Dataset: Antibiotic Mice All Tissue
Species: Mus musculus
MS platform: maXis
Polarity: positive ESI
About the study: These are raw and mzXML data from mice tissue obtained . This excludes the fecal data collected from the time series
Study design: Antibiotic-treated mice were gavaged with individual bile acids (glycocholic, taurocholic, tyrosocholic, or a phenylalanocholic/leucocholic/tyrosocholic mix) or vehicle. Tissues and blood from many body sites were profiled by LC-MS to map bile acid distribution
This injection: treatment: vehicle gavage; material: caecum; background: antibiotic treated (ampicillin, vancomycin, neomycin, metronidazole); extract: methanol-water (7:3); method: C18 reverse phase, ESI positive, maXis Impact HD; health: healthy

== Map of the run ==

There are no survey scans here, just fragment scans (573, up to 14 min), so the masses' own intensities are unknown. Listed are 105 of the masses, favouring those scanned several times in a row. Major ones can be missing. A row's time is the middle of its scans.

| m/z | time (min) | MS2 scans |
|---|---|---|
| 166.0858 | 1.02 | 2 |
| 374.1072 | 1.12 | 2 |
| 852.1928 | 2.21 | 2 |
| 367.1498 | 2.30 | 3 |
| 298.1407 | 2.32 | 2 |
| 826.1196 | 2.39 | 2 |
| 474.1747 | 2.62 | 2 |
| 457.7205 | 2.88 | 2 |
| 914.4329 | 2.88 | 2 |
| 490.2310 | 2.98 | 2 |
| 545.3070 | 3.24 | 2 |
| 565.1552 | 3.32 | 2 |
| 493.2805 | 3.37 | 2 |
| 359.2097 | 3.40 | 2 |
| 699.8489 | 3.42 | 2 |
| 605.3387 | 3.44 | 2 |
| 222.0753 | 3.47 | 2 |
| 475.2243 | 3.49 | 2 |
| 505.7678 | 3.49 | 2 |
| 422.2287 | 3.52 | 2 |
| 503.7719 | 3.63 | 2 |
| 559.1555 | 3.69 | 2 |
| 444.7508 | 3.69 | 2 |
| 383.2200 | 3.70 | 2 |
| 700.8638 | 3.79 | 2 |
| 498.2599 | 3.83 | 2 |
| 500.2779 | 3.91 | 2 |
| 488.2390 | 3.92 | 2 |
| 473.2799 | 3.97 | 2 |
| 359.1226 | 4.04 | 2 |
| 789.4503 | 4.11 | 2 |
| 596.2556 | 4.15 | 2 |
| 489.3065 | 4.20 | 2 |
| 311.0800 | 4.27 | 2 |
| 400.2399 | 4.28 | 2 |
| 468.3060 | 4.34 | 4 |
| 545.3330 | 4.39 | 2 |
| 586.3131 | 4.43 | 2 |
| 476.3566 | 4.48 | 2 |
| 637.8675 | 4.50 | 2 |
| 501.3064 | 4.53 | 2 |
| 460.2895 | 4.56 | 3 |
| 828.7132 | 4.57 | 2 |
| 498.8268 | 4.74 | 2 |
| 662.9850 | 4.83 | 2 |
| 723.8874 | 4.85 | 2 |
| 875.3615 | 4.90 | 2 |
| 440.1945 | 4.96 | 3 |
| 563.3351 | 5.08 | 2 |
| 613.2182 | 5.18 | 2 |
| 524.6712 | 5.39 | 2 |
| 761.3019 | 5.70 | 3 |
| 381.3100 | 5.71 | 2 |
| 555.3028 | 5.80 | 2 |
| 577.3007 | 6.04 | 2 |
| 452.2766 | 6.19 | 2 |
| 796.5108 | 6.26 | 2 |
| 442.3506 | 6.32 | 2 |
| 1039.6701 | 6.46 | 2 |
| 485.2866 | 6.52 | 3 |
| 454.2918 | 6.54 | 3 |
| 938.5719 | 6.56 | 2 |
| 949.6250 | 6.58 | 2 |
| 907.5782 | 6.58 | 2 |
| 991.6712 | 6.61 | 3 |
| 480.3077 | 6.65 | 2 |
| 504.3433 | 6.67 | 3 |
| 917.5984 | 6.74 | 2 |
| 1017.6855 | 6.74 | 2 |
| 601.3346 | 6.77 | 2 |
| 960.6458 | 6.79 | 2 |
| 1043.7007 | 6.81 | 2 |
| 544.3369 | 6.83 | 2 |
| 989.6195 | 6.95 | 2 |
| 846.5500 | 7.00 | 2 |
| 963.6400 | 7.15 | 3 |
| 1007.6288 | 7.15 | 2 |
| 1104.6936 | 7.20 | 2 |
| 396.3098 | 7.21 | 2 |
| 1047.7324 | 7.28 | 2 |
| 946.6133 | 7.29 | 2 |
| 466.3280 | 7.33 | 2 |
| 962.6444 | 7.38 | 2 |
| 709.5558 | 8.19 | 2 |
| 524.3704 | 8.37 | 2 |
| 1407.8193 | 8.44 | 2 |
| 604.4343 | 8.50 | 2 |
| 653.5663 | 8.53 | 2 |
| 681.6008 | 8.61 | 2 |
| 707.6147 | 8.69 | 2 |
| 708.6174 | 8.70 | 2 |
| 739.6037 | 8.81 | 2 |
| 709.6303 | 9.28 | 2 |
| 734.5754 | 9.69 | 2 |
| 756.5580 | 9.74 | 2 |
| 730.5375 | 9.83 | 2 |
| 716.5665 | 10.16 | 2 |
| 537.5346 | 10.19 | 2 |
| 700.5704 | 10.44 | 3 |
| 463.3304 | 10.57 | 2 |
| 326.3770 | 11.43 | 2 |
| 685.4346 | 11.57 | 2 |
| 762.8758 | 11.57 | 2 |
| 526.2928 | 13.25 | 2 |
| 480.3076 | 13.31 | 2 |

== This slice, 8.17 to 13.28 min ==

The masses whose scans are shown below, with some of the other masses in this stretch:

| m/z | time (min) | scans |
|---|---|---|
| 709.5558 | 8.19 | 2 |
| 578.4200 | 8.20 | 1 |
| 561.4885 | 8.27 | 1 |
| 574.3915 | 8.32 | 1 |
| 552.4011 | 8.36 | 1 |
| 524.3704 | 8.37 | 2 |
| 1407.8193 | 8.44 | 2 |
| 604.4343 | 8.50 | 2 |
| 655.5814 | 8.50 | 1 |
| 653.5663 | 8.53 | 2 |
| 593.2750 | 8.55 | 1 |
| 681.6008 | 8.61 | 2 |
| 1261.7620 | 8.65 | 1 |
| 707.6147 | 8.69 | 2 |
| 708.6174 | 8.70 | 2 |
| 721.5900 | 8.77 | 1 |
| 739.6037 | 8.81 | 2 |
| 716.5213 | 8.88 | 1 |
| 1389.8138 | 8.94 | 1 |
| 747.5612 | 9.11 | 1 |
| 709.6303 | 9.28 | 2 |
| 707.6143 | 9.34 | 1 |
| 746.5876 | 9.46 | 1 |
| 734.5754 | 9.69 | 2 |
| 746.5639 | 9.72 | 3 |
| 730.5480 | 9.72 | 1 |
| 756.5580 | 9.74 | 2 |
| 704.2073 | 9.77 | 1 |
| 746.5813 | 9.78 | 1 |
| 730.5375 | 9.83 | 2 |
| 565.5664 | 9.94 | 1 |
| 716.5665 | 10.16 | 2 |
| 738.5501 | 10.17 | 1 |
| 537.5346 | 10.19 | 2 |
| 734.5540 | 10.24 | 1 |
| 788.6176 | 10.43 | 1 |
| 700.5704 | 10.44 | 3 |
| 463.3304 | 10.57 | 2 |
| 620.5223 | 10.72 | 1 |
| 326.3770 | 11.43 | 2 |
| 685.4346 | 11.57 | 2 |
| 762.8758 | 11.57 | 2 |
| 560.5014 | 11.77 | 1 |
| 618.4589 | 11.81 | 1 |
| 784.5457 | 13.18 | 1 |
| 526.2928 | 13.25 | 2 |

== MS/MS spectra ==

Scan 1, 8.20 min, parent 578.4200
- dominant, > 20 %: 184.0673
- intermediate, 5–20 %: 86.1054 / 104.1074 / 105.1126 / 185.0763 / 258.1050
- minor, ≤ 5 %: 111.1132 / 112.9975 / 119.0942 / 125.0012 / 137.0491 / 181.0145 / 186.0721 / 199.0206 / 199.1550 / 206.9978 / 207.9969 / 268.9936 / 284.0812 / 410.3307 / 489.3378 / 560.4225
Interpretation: Ion formula probably C30H61NO7P+. A better scan would help confirm this. Some main peaks are unassigned, so the spectrum may be mixed.

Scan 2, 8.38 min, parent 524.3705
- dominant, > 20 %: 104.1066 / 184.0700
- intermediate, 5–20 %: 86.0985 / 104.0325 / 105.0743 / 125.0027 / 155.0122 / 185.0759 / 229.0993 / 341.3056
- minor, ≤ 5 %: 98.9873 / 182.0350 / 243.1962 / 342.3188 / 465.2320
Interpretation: Composition C26H55NO7P+; not identified further. A better scan would help confirm this.

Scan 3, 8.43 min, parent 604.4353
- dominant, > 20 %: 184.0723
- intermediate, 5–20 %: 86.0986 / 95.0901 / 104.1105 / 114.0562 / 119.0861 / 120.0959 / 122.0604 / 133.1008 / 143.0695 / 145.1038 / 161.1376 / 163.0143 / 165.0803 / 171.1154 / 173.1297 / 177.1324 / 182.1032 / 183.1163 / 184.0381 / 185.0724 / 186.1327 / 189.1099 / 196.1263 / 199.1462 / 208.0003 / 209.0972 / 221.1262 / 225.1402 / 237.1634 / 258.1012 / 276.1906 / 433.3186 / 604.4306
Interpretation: Likely the lipid LPC 24:2 or its isomer PC O-24:2 (C32H62NO7P, [M+H]+).
Peak formulas, by exact mass:
- 119.0861 C9H11+
- 122.0604 C7H8NO+
- 133.1008 C10H13+
- 143.0695 C7H11O3+
- 163.0143 C5H8O4P+
- 171.1154 C13H15+
- 183.1163 C14H15+
- 184.0723 C5H15NO4P+
- 208.0003 C5H7NO6P+
- 209.0972 C15H13O+
- 237.1634 C18H21+
- 604.4306 C32H63NO7P+ precursor

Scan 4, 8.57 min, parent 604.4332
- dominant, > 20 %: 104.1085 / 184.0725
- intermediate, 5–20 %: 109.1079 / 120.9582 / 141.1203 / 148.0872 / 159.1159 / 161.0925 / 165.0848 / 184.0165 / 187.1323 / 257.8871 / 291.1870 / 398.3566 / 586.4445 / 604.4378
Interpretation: Likely the lipid PC O-24:2 (C32H62NO7P, [M+H]+).
Peak formulas, by exact mass:
- 159.1159 C12H15+
- 184.0165 C7H7NO3P+
- 184.0725 C5H15NO4P+
- 187.1323 C10H19O3+
- 604.4378 C32H63NO7P+ precursor

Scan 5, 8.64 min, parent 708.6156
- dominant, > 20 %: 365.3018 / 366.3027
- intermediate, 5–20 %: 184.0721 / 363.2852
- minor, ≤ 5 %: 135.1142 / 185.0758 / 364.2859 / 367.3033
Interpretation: Ion formula probably C42H84NaO6+. What was isolated is the M+1 isotope of that ion.

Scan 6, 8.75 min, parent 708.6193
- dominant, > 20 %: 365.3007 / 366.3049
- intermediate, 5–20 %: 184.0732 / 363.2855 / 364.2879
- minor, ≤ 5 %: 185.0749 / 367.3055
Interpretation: Ion formula probably C42H84NaO6+. What was isolated is the M+1 isotope of that ion.

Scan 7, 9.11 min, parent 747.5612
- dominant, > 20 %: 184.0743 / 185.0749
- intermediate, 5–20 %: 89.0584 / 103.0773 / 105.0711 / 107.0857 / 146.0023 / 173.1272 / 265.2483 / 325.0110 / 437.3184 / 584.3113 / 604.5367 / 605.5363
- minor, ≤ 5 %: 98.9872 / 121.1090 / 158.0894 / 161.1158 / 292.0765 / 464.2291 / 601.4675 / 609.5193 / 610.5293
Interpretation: Tentatively the lipid PC 32:2 (C40H76NO8P, [M+NH4]+).
Peak formulas, by exact mass:
- 107.0857 C8H11+
- 173.1272 C8H17N2O2+
- 610.5293 C37H73NO3P+

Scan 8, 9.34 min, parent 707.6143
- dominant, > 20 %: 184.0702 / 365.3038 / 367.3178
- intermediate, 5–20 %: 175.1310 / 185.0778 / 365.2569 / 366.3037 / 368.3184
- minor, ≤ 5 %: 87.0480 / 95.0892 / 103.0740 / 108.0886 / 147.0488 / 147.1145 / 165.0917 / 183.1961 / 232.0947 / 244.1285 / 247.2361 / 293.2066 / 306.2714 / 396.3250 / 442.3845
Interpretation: Ion formula probably C42H84NaO6+.
Ranked candidates for C21H42O3 [2M+Na]+:
- Propylene glycol monostearate, CCCCCCCCCCCCCCCCCC(=O)OCC(C)O 0.17
- methyl 3-hydroxy-10,17-dimethyloctadecanoate, COC(=O)CC(O)CCCCCCC(C)CCCCCCC(C)C 0.03
- something else 0.80
Peak formulas, by exact mass:
- 185.0778 C7H14NaO4+

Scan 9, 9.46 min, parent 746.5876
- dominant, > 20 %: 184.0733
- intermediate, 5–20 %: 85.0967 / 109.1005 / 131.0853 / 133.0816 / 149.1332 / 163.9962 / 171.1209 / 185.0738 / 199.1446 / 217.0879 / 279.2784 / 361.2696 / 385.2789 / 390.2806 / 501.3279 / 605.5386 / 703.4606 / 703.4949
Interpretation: Low-mass fragments fit 149.1332 C11H17+, 131.0853 C10H11+.

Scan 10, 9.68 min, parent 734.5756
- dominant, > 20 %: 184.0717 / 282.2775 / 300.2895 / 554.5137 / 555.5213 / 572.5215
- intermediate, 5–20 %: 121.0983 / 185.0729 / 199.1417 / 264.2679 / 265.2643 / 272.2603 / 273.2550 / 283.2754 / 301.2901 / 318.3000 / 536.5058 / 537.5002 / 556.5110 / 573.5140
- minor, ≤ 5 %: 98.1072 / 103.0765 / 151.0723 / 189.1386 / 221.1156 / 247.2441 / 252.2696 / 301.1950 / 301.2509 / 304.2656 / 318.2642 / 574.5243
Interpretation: Losses from the precursor: C6H10O5 to 572.5215, C6H12O6 to 554.5137.

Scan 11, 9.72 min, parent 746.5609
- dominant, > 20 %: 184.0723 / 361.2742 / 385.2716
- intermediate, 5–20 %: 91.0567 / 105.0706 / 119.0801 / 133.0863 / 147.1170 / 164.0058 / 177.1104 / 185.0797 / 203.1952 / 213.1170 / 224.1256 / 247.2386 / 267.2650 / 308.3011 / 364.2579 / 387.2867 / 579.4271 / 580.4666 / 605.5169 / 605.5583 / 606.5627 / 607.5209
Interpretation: Low-mass fragments fit 147.1170 C11H15+, 105.0706 C8H9+.

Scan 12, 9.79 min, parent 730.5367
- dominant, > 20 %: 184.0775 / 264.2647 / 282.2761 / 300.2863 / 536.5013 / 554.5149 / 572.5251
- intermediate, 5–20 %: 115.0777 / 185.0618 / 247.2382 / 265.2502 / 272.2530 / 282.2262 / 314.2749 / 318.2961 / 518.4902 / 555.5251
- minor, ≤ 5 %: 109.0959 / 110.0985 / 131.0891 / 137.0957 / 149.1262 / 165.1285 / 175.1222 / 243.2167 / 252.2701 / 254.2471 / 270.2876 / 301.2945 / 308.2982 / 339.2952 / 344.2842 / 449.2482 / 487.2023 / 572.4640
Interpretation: Composition C40H77NO8P+; not identified further. A better scan would help confirm this. Some main peaks are unassigned, so the spectrum may be mixed.

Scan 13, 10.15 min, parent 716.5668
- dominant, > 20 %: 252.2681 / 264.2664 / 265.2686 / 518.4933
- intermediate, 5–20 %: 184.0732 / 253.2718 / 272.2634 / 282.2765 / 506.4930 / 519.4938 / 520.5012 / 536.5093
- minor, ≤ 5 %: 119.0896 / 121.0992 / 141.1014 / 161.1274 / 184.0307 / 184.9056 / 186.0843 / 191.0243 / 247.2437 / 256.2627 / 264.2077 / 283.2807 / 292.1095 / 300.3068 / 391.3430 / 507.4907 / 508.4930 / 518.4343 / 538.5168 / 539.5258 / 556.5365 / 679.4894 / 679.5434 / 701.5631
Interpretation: Tentatively the lipid HexCer 34:1;O3 (C40H77NO9, [M+H]+).
Peak formulas, by exact mass:
- 252.2681 C17H34N+
- 264.2664 C18H34N+
- 506.4930 C33H64NO2+
- 518.4933 C34H64NO2+

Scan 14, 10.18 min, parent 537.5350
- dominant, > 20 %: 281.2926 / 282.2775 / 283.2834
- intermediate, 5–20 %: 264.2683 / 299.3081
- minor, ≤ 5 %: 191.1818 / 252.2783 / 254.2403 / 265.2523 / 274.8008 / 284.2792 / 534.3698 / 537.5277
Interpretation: Tentatively N-[2-(hexadecanoylamino)ethyl]hexadecanamide, CCCCCCCCCCCCCCCC(=O)NCCNC(=O)CCCCCCCCCCCCCCC or a related isomer (C34H68N2O2, [M+H]+). Class: Fatty Acyls. A better scan would help confirm this.
Peak formulas, by exact mass:
- 264.2683 C18H34N+
- 282.2775 C18H36NO+

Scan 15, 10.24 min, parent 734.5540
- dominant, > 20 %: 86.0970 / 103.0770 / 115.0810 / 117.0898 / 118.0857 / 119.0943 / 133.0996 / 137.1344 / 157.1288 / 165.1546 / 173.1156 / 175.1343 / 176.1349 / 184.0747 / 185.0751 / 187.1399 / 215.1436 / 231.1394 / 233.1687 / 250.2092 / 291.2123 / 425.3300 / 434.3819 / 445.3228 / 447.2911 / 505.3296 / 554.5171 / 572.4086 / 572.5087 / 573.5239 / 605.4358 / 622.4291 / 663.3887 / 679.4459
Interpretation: Low-mass fragments fit 118.0857 C5H12NO2+, 86.0970 C5H12N+.

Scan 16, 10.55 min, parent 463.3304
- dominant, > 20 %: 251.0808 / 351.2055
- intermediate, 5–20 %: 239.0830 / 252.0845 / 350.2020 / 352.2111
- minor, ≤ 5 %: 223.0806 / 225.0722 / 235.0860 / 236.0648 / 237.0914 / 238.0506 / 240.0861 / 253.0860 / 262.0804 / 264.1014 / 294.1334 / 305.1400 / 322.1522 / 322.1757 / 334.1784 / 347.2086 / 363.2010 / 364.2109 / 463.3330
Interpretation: Tentatively 1,4-bis(octylamino)anthracene-9,10-dione, CCCCCCCCNc1ccc(NCCCCCCCC)c2c1C(=O)c1ccccc1C2=O or a related isomer (C30H42N2O2, [M+H]+). Class: Anthracenes. A better scan would help confirm this.
Peak formulas, by exact mass:
- 239.0830 C14H11N2O2+
- 251.0808 C15H11N2O2+
- 351.2055 C22H27N2O2+
- 463.3330 C30H43N2O2+ precursor

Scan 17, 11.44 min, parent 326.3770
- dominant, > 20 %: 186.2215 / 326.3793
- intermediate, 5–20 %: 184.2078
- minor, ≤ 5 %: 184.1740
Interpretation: Likely Didecyl-dimethylammonium, CCCCCCCCCC[N+](C)(C)CCCCCCCCCC or a close isomer (C22H48N, [M]+). Class: Organonitrogen compounds.
Peak formulas, by exact mass:
- 186.2215 C12H28N+
- 326.3793 C22H48N+ precursor

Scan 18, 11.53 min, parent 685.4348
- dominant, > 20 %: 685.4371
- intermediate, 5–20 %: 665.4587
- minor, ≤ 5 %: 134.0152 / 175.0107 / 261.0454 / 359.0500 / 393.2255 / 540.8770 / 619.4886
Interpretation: Ion formula probably C42H63NaO4P+. Another ion of the same compound would help confirm this.

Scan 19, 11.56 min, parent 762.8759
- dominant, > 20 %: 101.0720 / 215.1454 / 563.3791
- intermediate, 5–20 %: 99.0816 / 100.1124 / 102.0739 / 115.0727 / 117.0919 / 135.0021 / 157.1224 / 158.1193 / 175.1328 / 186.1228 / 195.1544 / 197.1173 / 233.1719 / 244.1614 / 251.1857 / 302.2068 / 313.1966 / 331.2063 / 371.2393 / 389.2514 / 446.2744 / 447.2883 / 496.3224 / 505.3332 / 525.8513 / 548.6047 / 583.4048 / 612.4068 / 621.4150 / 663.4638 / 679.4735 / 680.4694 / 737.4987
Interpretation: Low-mass fragments fit 117.0919 C6H13O2+, 101.0720 C4H9N2O+, 100.1124 C6H14N+, 99.0816 C6H11O+.

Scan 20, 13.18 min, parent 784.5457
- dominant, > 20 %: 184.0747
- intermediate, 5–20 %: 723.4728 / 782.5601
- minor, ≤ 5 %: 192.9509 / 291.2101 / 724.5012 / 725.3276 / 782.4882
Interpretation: Ion C43H79NO9P+, likely [M+H]+ of C43H78NO9P; structure open. Class: Glycerophospholipids.
Peak formulas, by exact mass:
- 184.0747 C12H10NO+

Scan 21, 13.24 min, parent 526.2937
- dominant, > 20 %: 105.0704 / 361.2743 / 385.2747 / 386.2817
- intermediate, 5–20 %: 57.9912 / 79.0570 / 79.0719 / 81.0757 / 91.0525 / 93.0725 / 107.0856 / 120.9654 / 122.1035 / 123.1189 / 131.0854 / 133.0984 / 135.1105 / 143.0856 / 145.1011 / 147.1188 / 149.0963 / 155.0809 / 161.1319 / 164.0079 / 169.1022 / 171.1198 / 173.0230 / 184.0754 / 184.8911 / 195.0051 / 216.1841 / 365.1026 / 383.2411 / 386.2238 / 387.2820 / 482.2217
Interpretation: Ion formula probably C27H45NO7P+.
Peak formulas, by exact mass:
- 57.9912 CNO2+
- 105.0704 C8H9+
- 107.0856 C8H11+
- 131.0854 C10H11+
- 143.0856 C11H11+
- 145.1011 C11H13+
- 149.0963 C10H13O+
- 161.1319 C12H17+
- 169.1022 C13H13+
- 184.0754 C12H10NO+
- 195.0051 C5H8O6P+
- 361.2743 C23H37O3+
- 385.2747 C25H37O3+
- 386.2817 C21H41NO3P+

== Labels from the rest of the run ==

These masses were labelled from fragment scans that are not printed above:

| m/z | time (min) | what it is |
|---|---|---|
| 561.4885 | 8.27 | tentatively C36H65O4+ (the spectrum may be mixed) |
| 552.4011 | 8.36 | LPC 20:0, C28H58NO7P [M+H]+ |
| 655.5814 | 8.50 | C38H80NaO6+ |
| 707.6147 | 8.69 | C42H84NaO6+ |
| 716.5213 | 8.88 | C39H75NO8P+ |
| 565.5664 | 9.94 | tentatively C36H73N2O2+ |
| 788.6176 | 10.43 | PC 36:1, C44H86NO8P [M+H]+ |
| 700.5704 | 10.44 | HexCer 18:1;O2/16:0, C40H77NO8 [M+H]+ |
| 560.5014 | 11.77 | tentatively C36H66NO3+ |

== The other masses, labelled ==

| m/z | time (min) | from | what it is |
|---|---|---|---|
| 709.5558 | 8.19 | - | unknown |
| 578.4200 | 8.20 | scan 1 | tentatively C30H61NO7P+ (the spectrum may be mixed) |
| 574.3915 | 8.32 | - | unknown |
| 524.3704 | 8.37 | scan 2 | probably C26H55NO7P+ |
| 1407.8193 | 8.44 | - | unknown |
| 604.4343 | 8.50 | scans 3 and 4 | likely LPC 24:2 or its isomer PC O-24:2, C32H62NO7P [M+H]+ |
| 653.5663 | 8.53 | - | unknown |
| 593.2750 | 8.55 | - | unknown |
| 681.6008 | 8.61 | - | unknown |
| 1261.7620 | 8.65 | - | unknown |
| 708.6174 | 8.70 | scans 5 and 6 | perhaps an isotope peak of C42H84NaO6+ |
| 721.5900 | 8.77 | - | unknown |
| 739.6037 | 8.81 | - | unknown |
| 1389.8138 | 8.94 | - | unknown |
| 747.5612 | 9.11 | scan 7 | tentatively PC 32:2, C40H76NO8P [M+NH4]+ |
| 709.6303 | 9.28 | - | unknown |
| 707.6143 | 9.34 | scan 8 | tentatively C42H84NaO6+ |
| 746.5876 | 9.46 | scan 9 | unknown |
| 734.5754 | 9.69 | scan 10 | unknown |
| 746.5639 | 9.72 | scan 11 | unknown |
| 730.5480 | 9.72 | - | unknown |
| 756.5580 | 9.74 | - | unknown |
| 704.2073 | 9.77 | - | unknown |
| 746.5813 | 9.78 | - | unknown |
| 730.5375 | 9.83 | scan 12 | probably C40H77NO8P+ (the spectrum may be mixed) |
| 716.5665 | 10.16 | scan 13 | tentatively HexCer 34:1;O3, C40H77NO9 [M+H]+ |
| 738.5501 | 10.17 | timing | probably [M+Na]+ of the molecule that gives 716.5665 (tentatively HexCer 34:1;O3) |
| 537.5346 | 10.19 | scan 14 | tentatively N-[2-(hexadecanoylamino)ethyl]hexadecanamide or an isomer, C34H68N2O2 [M+H]+, usually a lab contaminant |
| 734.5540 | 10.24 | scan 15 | unknown |
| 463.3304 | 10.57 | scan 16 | tentatively 1,4-bis(octylamino)anthracene-9,10-dione or an isomer, C30H42N2O2 [M+H]+, usually a lab contaminant |
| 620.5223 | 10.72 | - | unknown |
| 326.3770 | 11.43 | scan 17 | likely Didecyl-dimethylammonium or an isomer, C22H48N [M]+, usually a lab contaminant |
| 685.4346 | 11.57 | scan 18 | tentatively C42H63NaO4P+ |
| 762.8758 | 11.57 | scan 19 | unknown |
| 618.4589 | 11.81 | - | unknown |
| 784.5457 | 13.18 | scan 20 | probably C43H78NO9P [M+H]+ |
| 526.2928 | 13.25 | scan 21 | tentatively C27H45NO7P+ |

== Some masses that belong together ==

- At 10.16 min, 2 masses probably come from one molecule, tentatively HexCer 34:1;O3 (C40H77NO9): 716.5665 [M+H]+ and 738.5501 [M+Na]+.